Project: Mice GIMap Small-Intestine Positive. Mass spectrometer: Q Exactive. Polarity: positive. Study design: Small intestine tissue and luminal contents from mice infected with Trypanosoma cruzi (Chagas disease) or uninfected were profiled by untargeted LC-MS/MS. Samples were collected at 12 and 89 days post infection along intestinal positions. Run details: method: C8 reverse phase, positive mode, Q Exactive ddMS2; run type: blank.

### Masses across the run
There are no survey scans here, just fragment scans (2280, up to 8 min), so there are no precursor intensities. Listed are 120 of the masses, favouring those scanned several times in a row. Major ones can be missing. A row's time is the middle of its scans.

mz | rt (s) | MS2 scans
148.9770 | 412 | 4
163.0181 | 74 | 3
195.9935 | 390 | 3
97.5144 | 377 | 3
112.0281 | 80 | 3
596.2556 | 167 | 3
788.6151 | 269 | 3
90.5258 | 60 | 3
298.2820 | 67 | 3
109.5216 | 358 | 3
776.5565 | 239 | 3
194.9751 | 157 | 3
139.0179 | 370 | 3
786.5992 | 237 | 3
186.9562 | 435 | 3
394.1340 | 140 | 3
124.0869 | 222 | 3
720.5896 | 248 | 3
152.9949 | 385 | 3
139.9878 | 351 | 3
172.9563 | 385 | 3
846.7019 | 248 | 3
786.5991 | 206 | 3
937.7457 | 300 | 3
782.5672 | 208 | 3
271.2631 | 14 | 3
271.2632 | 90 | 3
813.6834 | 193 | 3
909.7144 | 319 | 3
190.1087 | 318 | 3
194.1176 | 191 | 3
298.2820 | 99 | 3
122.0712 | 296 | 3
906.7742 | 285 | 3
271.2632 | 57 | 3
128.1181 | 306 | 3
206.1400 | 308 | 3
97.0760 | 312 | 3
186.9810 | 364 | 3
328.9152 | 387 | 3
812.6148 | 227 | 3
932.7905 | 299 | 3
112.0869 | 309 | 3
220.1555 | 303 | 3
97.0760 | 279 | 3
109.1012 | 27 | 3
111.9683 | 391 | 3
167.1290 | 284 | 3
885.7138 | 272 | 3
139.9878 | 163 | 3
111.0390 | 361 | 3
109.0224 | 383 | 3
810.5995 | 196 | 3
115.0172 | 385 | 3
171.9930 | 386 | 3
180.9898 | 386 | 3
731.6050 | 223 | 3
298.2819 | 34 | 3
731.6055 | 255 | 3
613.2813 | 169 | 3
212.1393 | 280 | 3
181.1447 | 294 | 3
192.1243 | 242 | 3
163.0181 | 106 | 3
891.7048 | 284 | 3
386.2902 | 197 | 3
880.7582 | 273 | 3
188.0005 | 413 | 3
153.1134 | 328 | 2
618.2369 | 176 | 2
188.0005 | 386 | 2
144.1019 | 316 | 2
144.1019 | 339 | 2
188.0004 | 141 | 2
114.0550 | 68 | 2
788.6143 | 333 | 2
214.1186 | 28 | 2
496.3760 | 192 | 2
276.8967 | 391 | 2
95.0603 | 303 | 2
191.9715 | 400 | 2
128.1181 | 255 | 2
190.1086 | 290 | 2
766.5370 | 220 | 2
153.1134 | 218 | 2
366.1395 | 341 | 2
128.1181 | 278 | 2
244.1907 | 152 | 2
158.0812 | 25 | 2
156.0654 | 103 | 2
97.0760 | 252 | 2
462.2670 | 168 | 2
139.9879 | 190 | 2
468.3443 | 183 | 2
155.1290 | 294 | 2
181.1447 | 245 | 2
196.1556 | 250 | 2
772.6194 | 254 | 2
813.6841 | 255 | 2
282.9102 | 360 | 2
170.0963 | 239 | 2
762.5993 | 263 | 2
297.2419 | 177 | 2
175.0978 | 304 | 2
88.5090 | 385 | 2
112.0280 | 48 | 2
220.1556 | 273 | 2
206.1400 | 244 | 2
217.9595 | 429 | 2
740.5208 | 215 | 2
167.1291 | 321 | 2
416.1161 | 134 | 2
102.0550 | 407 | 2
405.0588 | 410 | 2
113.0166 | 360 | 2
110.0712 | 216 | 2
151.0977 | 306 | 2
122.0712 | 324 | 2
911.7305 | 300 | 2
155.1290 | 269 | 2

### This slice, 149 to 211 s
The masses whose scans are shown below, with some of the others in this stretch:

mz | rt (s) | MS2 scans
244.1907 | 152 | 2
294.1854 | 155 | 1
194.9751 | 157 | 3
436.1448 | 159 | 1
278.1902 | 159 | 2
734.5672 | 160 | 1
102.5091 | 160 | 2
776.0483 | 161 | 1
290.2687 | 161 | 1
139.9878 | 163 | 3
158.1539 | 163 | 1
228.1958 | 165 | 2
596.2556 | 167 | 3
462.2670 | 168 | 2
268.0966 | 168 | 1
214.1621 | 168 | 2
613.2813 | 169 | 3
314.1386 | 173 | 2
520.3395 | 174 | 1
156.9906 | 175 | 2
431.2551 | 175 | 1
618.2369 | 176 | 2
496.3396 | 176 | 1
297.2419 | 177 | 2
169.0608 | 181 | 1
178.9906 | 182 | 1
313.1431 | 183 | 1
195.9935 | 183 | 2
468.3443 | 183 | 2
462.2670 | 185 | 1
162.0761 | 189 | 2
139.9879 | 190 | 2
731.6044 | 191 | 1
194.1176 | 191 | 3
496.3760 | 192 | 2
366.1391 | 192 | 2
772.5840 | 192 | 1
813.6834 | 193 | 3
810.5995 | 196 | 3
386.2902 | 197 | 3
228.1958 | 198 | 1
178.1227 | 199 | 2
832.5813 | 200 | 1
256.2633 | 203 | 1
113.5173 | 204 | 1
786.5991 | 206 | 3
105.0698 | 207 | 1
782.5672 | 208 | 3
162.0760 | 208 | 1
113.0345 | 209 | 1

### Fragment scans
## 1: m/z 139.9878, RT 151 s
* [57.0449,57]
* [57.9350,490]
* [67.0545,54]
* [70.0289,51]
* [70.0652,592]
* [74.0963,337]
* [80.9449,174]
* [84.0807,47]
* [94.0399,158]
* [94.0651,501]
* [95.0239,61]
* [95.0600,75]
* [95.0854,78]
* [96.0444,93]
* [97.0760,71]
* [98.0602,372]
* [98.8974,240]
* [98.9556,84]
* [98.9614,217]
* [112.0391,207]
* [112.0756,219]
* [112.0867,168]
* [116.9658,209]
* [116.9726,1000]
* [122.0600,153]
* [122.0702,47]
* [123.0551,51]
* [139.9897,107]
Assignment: No formula scored well. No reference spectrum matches.

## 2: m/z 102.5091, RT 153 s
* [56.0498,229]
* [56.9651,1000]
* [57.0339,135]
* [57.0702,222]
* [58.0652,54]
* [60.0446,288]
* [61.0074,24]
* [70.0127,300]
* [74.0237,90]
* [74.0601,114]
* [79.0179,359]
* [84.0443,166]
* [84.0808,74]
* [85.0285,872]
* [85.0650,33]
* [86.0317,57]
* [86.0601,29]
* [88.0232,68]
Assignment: No formula scored well. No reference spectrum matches.

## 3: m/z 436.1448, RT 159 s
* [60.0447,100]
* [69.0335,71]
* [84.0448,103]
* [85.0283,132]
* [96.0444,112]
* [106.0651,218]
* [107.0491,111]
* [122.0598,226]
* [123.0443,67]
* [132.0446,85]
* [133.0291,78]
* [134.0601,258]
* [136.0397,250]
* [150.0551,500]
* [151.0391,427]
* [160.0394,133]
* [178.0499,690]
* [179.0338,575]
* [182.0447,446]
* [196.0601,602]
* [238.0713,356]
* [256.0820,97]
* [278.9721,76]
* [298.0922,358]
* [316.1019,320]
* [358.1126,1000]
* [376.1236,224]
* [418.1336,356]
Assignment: The ion is C17H26NO12+. Estimated probability 1.00.
Fragment ions: 418.1336 = C17H24NO11+ (loss of H2O) | 376.1236 = C15H22NO10+ (loss of C2H4O2) | 358.1126 = C15H20NO9+ (loss of C2H6O3) | 316.1019 = C13H18NO8+ (loss of C4H8O4) | 298.0922 = C13H16NO7+ (loss of C4H10O5) | 256.0820 = C11H14NO6+ (loss of C6H12O6) | 238.0713 = C11H12NO5+ (loss of C6H14O7) | 196.0601 = C9H10NO4+ | 182.0447 = C8H8NO4+ | 179.0338 = C9H7O4+ | 178.0499 = C9H8NO3+ | 160.0394 = C9H6NO2+ | 151.0391 = C8H7O3+ | 150.0551 = C8H8NO2+ | 136.0397 = C7H6NO2+ | 134.0601 = C8H8NO+ | 133.0291 = C8H5O2+ | 132.0446 = C8H6NO+ | 123.0443 = C7H7O2+ | 122.0598 = C7H8NO+ | 107.0491 = C7H7O+ | 106.0651 = C7H8N+ | 96.0444 = C5H6NO+ | 85.0283 = C4H5O2+ | 84.0448 = C4H6NO+ | 69.0335 = C4H5O+ | 60.0447 = C2H6NO+

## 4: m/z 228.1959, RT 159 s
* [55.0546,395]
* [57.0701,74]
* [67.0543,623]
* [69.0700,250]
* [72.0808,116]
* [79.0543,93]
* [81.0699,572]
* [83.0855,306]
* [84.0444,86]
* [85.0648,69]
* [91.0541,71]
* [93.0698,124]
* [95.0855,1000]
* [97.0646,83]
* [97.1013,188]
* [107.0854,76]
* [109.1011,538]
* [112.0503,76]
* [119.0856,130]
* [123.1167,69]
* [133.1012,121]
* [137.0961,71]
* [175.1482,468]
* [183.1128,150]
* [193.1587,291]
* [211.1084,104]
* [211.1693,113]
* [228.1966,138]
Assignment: The ion is C13H26NO2+. Estimated probability 0.96. Class: Fatty Acyls.
Fragment ions: 228.1966 = C13H26NO2+ (precursor) | 211.1693 = C13H23O2+ (loss of NH3) | 193.1587 = C13H21O+ (loss of H2O + NH3) | 175.1482 = C13H19+ (loss of 2 H2O + NH3) | 133.1012 = C10H13+ | 123.1167 = C9H15+ (loss of C4H11NO2) | 119.0856 = C9H11+ | 109.1011 = C8H13+ (loss of C5H13NO2) | 107.0854 = C8H11+ | 97.1013 = C7H13+ (loss of C6H13NO2) | 97.0646 = C6H9O+ (loss of C7H17NO) | 95.0855 = C7H11+ (loss of C6H15NO2) | 93.0698 = C7H9+ | 91.0541 = C7H7+ | 85.0648 = C5H9O+ (loss of C8H17NO) | 84.0444 = C4H6NO+ (loss of C9H20O) | 83.0855 = C6H11+ (loss of C7H15NO2) | 81.0699 = C6H9+ (loss of C7H17NO2) | 79.0543 = C6H7+ | 72.0808 = C4H10N+ (loss of C9H16O2) | 69.0700 = C5H9+ (loss of C8H17NO2) | 67.0543 = C5H7+ (loss of C8H19NO2) | 57.0701 = C4H9+ (loss of C9H17NO2) | 55.0546 = C4H7+ (loss of C9H19NO2)

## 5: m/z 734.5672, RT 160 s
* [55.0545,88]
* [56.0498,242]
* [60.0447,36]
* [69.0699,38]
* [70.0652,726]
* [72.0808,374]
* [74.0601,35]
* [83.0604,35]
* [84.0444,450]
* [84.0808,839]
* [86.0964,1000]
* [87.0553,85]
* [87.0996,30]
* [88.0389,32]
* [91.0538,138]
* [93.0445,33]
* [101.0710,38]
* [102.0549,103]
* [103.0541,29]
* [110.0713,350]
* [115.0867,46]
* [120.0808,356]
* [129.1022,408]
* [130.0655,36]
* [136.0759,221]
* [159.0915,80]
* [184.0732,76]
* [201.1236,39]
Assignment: Small ions: 159.0915 C10H11N2+, 136.0759 C8H10NO+, 129.1022 C6H13N2O+, 120.0808 C8H10N+, 110.0713 C5H8N3+, 102.0549 C4H8NO2+, 91.0538 C7H7+, 87.0553 C3H7N2O+, 86.0964 C5H12N+, 84.0808 C5H10N+, 84.0444 C4H6NO+, 72.0808 C4H10N+, 70.0652 C4H8N+, 56.0498 C3H6N+, 55.0545 C4H7+. Candidate ion formulas, none certain: C42H76N3O7+ 0.17. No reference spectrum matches.

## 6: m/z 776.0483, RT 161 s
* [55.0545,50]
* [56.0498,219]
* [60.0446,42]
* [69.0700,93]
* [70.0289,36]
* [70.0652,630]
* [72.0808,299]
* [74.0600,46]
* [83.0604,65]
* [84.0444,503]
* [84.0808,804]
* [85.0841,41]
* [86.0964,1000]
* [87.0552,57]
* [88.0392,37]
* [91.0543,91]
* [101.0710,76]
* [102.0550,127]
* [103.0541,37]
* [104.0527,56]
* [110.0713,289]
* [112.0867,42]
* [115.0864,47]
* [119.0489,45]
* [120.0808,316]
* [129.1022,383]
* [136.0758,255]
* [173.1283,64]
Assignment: Small ions: 173.1283 C8H17N2O2+, 136.0758 C8H10NO+, 129.1022 C6H13N2O+, 120.0808 C8H10N+, 110.0713 C5H8N3+, 102.0550 C4H8NO2+, 101.0710 C4H9N2O+, 91.0543 C7H7+, 87.0552 C3H7N2O+, 86.0964 C5H12N+, 84.0808 C5H10N+, 84.0444 C4H6NO+, 83.0604 C4H7N2+, 72.0808 C4H10N+, 70.0652 C4H8N+, 69.0700 C5H9+, 56.0498 C3H6N+, 55.0545 C4H7+. No formula scored well. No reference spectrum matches.

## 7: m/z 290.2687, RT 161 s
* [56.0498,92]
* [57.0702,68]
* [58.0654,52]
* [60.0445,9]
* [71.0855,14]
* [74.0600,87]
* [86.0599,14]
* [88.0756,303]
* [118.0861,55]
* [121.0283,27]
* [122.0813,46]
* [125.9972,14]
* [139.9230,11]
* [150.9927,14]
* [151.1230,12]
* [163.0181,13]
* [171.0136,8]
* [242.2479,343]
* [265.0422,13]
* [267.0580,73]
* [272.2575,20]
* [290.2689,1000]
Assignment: The ion is C16H36NO3+. Estimated probability 0.99. Class: Organonitrogen compounds.
Fragment ions: 290.2689 = C16H36NO3+ (precursor) | 272.2575 = C16H34NO2+ (loss of H2O) | 242.2479 = C15H32NO+ (loss of CH4O2) | 122.0813 = C4H12NO3+ (loss of C12H24) | 118.0861 = C5H12NO2+ (loss of C11H24O) | 88.0756 = C4H10NO+ | 74.0600 = C3H8NO+ | 58.0654 = C3H8N+ | 57.0702 = C4H9+ | 56.0498 = C3H6N+

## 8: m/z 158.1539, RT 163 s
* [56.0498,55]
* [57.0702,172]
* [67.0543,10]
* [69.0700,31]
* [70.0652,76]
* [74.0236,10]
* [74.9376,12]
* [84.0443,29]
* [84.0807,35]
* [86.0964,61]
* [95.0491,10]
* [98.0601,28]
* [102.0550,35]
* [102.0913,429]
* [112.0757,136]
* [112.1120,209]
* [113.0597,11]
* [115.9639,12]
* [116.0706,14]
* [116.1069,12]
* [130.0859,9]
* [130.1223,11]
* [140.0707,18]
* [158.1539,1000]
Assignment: Likely formula C9H19NO ([M+H]+, ion C9H20NO+). Estimated probability 0.99.
Fragment ions: 158.1539 = C9H20NO+ (precursor) | 112.1120 = C7H14N+ (loss of C2H6O) | 102.0913 = C5H12NO+ (loss of C4H8) | 86.0964 = C5H12N+ (loss of C4H8O) | 84.0807 = C5H10N+ (loss of C4H10O) | 70.0652 = C4H8N+ (loss of C5H12O) | 69.0700 = C5H9+ (loss of C4H11NO) | 57.0702 = C4H9+ (loss of C5H11NO) | 56.0498 = C3H6N+ (loss of C6H14O)
Chance of each structure for C9H19NO [M+H]+: N,N-dibutylformamide, CCCCN(C=O)CCCC: 12% | N-(2-methylpropyl)pentanamide, CCCCC(=O)NCC(C)C: 4% | none of these: 84%

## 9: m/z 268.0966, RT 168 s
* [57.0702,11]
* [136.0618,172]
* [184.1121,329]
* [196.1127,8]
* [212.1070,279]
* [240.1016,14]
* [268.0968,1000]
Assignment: The ion is C16H14NO3+. May be an in-source fragment. Estimated probability 0.97.
Fragment ions: 268.0968 = C16H14NO3+ (precursor) | 240.1016 = C15H14NO2+ (loss of CO) | 212.1070 = C14H14NO+ (loss of C2O2) | 184.1121 = C13H14N+ (loss of C3O3)

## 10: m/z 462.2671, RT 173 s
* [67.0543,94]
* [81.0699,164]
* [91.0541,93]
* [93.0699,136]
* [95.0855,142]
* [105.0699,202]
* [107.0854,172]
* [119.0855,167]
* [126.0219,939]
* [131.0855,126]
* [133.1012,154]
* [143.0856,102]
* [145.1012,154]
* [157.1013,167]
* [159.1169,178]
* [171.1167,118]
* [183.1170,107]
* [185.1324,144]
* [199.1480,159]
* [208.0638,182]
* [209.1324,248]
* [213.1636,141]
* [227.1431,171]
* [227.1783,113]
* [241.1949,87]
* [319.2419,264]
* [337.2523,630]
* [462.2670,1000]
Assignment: Level 3: related to the [M+H-2H2O]+ ion of Taurocholic acid, CC(CCC(=O)NCCS(=O)(=O)O)C1CCC2C3C(O)CC4CC(O)CCC4(C)C3CC(O)C12C, with -H2O (-18.0106 Da). Ion formula C26H40NO4S+. The scaffold is a hypothesis.
Fragment ions: 462.2670 = C26H40NO4S+ (precursor) | 337.2523 = C24H33O+ (loss of C2H7NO3S) | 319.2419 = C24H31+ | 241.1949 = C18H25+ | 213.1636 = C16H21+ | 209.1324 = C16H17+ | 208.0638 = C7H14NO4S+ | 199.1480 = C15H19+ | 185.1324 = C14H17+ | 183.1170 = C14H15+ | 171.1167 = C13H15+ | 159.1169 = C12H15+ | 157.1013 = C12H13+ | 145.1012 = C11H13+ | 143.0856 = C11H11+ | 133.1012 = C10H13+ | 131.0855 = C10H11+ | 126.0219 = C2H8NO3S+ | 119.0855 = C9H11+ | 107.0854 = C8H11+ | 105.0699 = C8H9+ | 95.0855 = C7H11+ | 93.0699 = C7H9+ | 91.0541 = C7H7+ | 81.0699 = C6H9+ | 67.0543 = C5H7+

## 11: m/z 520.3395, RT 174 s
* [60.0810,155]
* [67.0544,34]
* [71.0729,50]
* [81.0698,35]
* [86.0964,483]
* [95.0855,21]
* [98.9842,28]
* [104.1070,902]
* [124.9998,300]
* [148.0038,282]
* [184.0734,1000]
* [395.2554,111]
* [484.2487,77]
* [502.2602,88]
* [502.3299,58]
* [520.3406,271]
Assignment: LPC 18:2, C26H50NO7P, [M+H]+; lysophosphatidylcholine by its class-specific fragments.
Fragment ions: 520.3406 = C26H51NO7P+ (precursor) | 502.3299 = C26H49NO6P+ (loss of H2O) | 395.2554 = C19H40O6P+ (loss of C7H11NO) | 184.0734 = C5H15NO4P+ | 124.9998 = C2H6O4P+ | 104.1070 = C5H14NO+ | 86.0964 = C5H12N+ | 60.0810 = C3H10N+

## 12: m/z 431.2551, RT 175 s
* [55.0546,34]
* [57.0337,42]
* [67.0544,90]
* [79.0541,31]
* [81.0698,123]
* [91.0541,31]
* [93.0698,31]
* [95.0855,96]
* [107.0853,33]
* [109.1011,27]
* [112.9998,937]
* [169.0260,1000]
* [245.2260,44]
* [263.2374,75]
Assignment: The ion is C22H40O6P+. This ion alone may not settle the call. Estimated probability 0.90.
Fragment ions: 263.2374 = C18H31O+ (loss of C4H9O5P) | 245.2260 = C18H29+ (loss of C4H11O6P) | 169.0260 = C4H10O5P+ | 112.9998 = CH6O4P+ | 95.0855 = C7H11+ | 81.0698 = C6H9+ | 67.0544 = C5H7+ | 57.0337 = C3H5O+

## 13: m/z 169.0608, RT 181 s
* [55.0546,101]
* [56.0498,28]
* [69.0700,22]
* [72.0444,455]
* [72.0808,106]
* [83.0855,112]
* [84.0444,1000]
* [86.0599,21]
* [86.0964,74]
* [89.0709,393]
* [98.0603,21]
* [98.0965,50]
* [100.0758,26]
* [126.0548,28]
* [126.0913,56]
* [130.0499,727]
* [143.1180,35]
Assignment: The ion is C7H9N2O3+. Estimated probability 0.96.
Fragment ions: 130.0499 = C5H8NO3+ (loss of C2HN) | 84.0444 = C4H6NO+ (loss of C3H3NO2) | 72.0444 = C3H6NO+ (loss of C4H3NO2) | 55.0546 = C4H7+ (loss of C3H2N2O3)

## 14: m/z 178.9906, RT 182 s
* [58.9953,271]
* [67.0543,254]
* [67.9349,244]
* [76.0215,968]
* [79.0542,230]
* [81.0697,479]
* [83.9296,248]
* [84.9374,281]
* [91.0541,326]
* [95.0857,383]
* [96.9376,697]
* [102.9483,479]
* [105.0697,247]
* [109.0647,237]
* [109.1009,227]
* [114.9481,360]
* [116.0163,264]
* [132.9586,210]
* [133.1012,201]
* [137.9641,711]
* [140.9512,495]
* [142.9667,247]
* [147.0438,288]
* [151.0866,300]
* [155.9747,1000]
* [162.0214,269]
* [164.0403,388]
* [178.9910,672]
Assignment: No formula scored well. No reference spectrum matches.

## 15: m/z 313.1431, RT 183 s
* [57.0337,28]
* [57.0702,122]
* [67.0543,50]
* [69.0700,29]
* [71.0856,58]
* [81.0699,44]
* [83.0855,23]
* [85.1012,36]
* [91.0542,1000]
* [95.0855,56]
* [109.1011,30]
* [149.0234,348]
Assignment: [M+H]+ of C19H20O4: Benzyl butyl phthalate, CCCCOC(=O)c1ccccc1C(=O)OCc1ccccc1, or an isomer much like it. Estimated probability 0.92.
Fragment ions: 149.0234 = C8H5O3+ (loss of C11H16O) | 95.0855 = C7H11+ | 91.0542 = C7H7+ | 81.0699 = C6H9+ | 71.0856 = C5H11+ | 67.0543 = C5H7+ | 57.0702 = C4H9+

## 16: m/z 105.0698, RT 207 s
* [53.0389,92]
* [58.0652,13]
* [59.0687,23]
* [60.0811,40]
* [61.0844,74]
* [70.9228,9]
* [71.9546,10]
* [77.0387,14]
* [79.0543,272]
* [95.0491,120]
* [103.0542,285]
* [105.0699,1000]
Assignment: The ion is C8H9+.

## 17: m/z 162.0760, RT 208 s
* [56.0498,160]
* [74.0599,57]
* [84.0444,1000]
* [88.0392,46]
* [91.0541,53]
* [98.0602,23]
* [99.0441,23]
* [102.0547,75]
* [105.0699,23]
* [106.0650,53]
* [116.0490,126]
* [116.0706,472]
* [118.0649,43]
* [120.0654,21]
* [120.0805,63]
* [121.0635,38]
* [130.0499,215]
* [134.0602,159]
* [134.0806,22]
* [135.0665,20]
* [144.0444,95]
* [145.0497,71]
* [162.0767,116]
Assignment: [M+H]+ of C6H11NO4. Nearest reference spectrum Glutamic acid gamma methyl ester, COC(=O)CCC(N)C(=O)O; the fit is partial, so an isomer is as likely.
Fragment ions: 162.0767 = C6H12NO4+ (precursor) | 145.0497 = C6H9O4+ (loss of NH3) | 130.0499 = C5H8NO3+ (loss of CH4O) | 116.0706 = C5H10NO2+ (loss of CH2O2) | 102.0547 = C4H8NO2+ (loss of C2H4O2) | 99.0441 = C5H7O2+ (loss of CH5NO2) | 98.0602 = C5H8NO+ (loss of CH2O2 + H2O) | 84.0444 = C4H6NO+ (loss of C2H6O3) | 56.0498 = C3H6N+ (loss of C3H6O4)

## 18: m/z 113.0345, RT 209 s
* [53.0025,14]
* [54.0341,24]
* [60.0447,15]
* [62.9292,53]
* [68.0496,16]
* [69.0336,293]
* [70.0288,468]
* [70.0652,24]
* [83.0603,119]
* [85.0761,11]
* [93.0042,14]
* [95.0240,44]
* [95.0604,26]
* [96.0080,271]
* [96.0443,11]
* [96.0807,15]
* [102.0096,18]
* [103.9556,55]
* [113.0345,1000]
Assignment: Likely formula C4H4N2O2 ([M+H]+, ion C4H5N2O2+). Estimated probability 0.99.
Fragment ions: 113.0345 = C4H5N2O2+ (precursor) | 96.0080 = C4H2NO2+ (loss of NH3) | 95.0240 = C4H3N2O+ (loss of H2O) | 70.0288 = C3H4NO+ (loss of HNCO) | 54.0341 = C3H4N+ (loss of CHNO2)
Chance of each structure for C4H4N2O2 [M+H]+: Uracil, O=c1cc[nH]c(=O)[nH]1: 48% | none of these: 52%

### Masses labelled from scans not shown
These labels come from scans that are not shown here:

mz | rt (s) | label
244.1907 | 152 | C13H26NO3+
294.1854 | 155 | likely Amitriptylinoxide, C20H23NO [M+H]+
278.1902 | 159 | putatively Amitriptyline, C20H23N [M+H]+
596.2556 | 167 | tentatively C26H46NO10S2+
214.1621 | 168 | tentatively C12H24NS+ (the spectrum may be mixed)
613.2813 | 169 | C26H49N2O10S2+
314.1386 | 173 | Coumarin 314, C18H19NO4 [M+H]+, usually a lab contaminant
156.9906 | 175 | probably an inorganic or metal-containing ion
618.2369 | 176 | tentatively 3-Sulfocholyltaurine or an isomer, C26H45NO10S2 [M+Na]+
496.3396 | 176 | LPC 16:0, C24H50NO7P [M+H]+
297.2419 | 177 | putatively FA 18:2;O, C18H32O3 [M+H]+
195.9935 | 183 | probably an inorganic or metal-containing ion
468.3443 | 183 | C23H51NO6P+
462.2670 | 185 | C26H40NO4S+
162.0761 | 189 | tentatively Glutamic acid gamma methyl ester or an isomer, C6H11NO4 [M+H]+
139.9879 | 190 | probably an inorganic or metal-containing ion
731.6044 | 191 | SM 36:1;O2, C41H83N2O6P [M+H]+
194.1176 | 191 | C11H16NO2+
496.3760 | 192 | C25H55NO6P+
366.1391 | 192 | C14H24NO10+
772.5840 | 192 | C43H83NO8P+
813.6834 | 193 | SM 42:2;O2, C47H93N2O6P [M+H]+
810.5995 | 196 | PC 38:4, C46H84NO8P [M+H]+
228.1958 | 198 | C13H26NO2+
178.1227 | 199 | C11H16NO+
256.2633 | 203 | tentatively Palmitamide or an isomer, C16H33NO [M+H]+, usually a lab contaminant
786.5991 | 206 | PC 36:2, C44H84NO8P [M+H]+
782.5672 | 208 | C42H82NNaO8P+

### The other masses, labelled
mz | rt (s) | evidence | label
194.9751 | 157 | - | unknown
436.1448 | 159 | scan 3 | C17H26NO12+
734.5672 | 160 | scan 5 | unknown
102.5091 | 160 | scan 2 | unknown
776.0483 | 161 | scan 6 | unknown
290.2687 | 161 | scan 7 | C16H36NO3+
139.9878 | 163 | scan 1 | unknown
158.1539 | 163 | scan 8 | probably C9H19NO [M+H]+
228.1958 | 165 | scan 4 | C13H26NO2+
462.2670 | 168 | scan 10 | C26H40NO4S+
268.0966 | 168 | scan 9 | C16H14NO3+
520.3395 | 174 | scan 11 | LPC 18:2, C26H50NO7P [M+H]+
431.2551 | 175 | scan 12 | probably C22H40O6P+
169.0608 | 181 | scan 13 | C7H9N2O3+
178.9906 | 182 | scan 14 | unknown
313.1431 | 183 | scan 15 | Benzyl butyl phthalate or an isomer, C19H20O4 [M+H]+, usually a lab contaminant
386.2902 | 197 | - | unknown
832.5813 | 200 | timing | probably [M+Na]+ of the molecule that gives 810.5995 (PC 38:4)
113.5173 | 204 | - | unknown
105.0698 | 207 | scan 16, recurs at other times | probably C8H9+ (perhaps background, or a peak's tail)
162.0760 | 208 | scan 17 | tentatively Glutamic acid gamma methyl ester or an isomer, C6H11NO4 [M+H]+
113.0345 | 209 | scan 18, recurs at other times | probably C4H4N2O2 [M+H]+ (perhaps background, or a peak's tail)

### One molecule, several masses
- At 196 s, 2 masses probably come from one molecule, PC 38:4 (C46H84NO8P): 810.5995 [M+H]+ and 832.5813 [M+Na]+.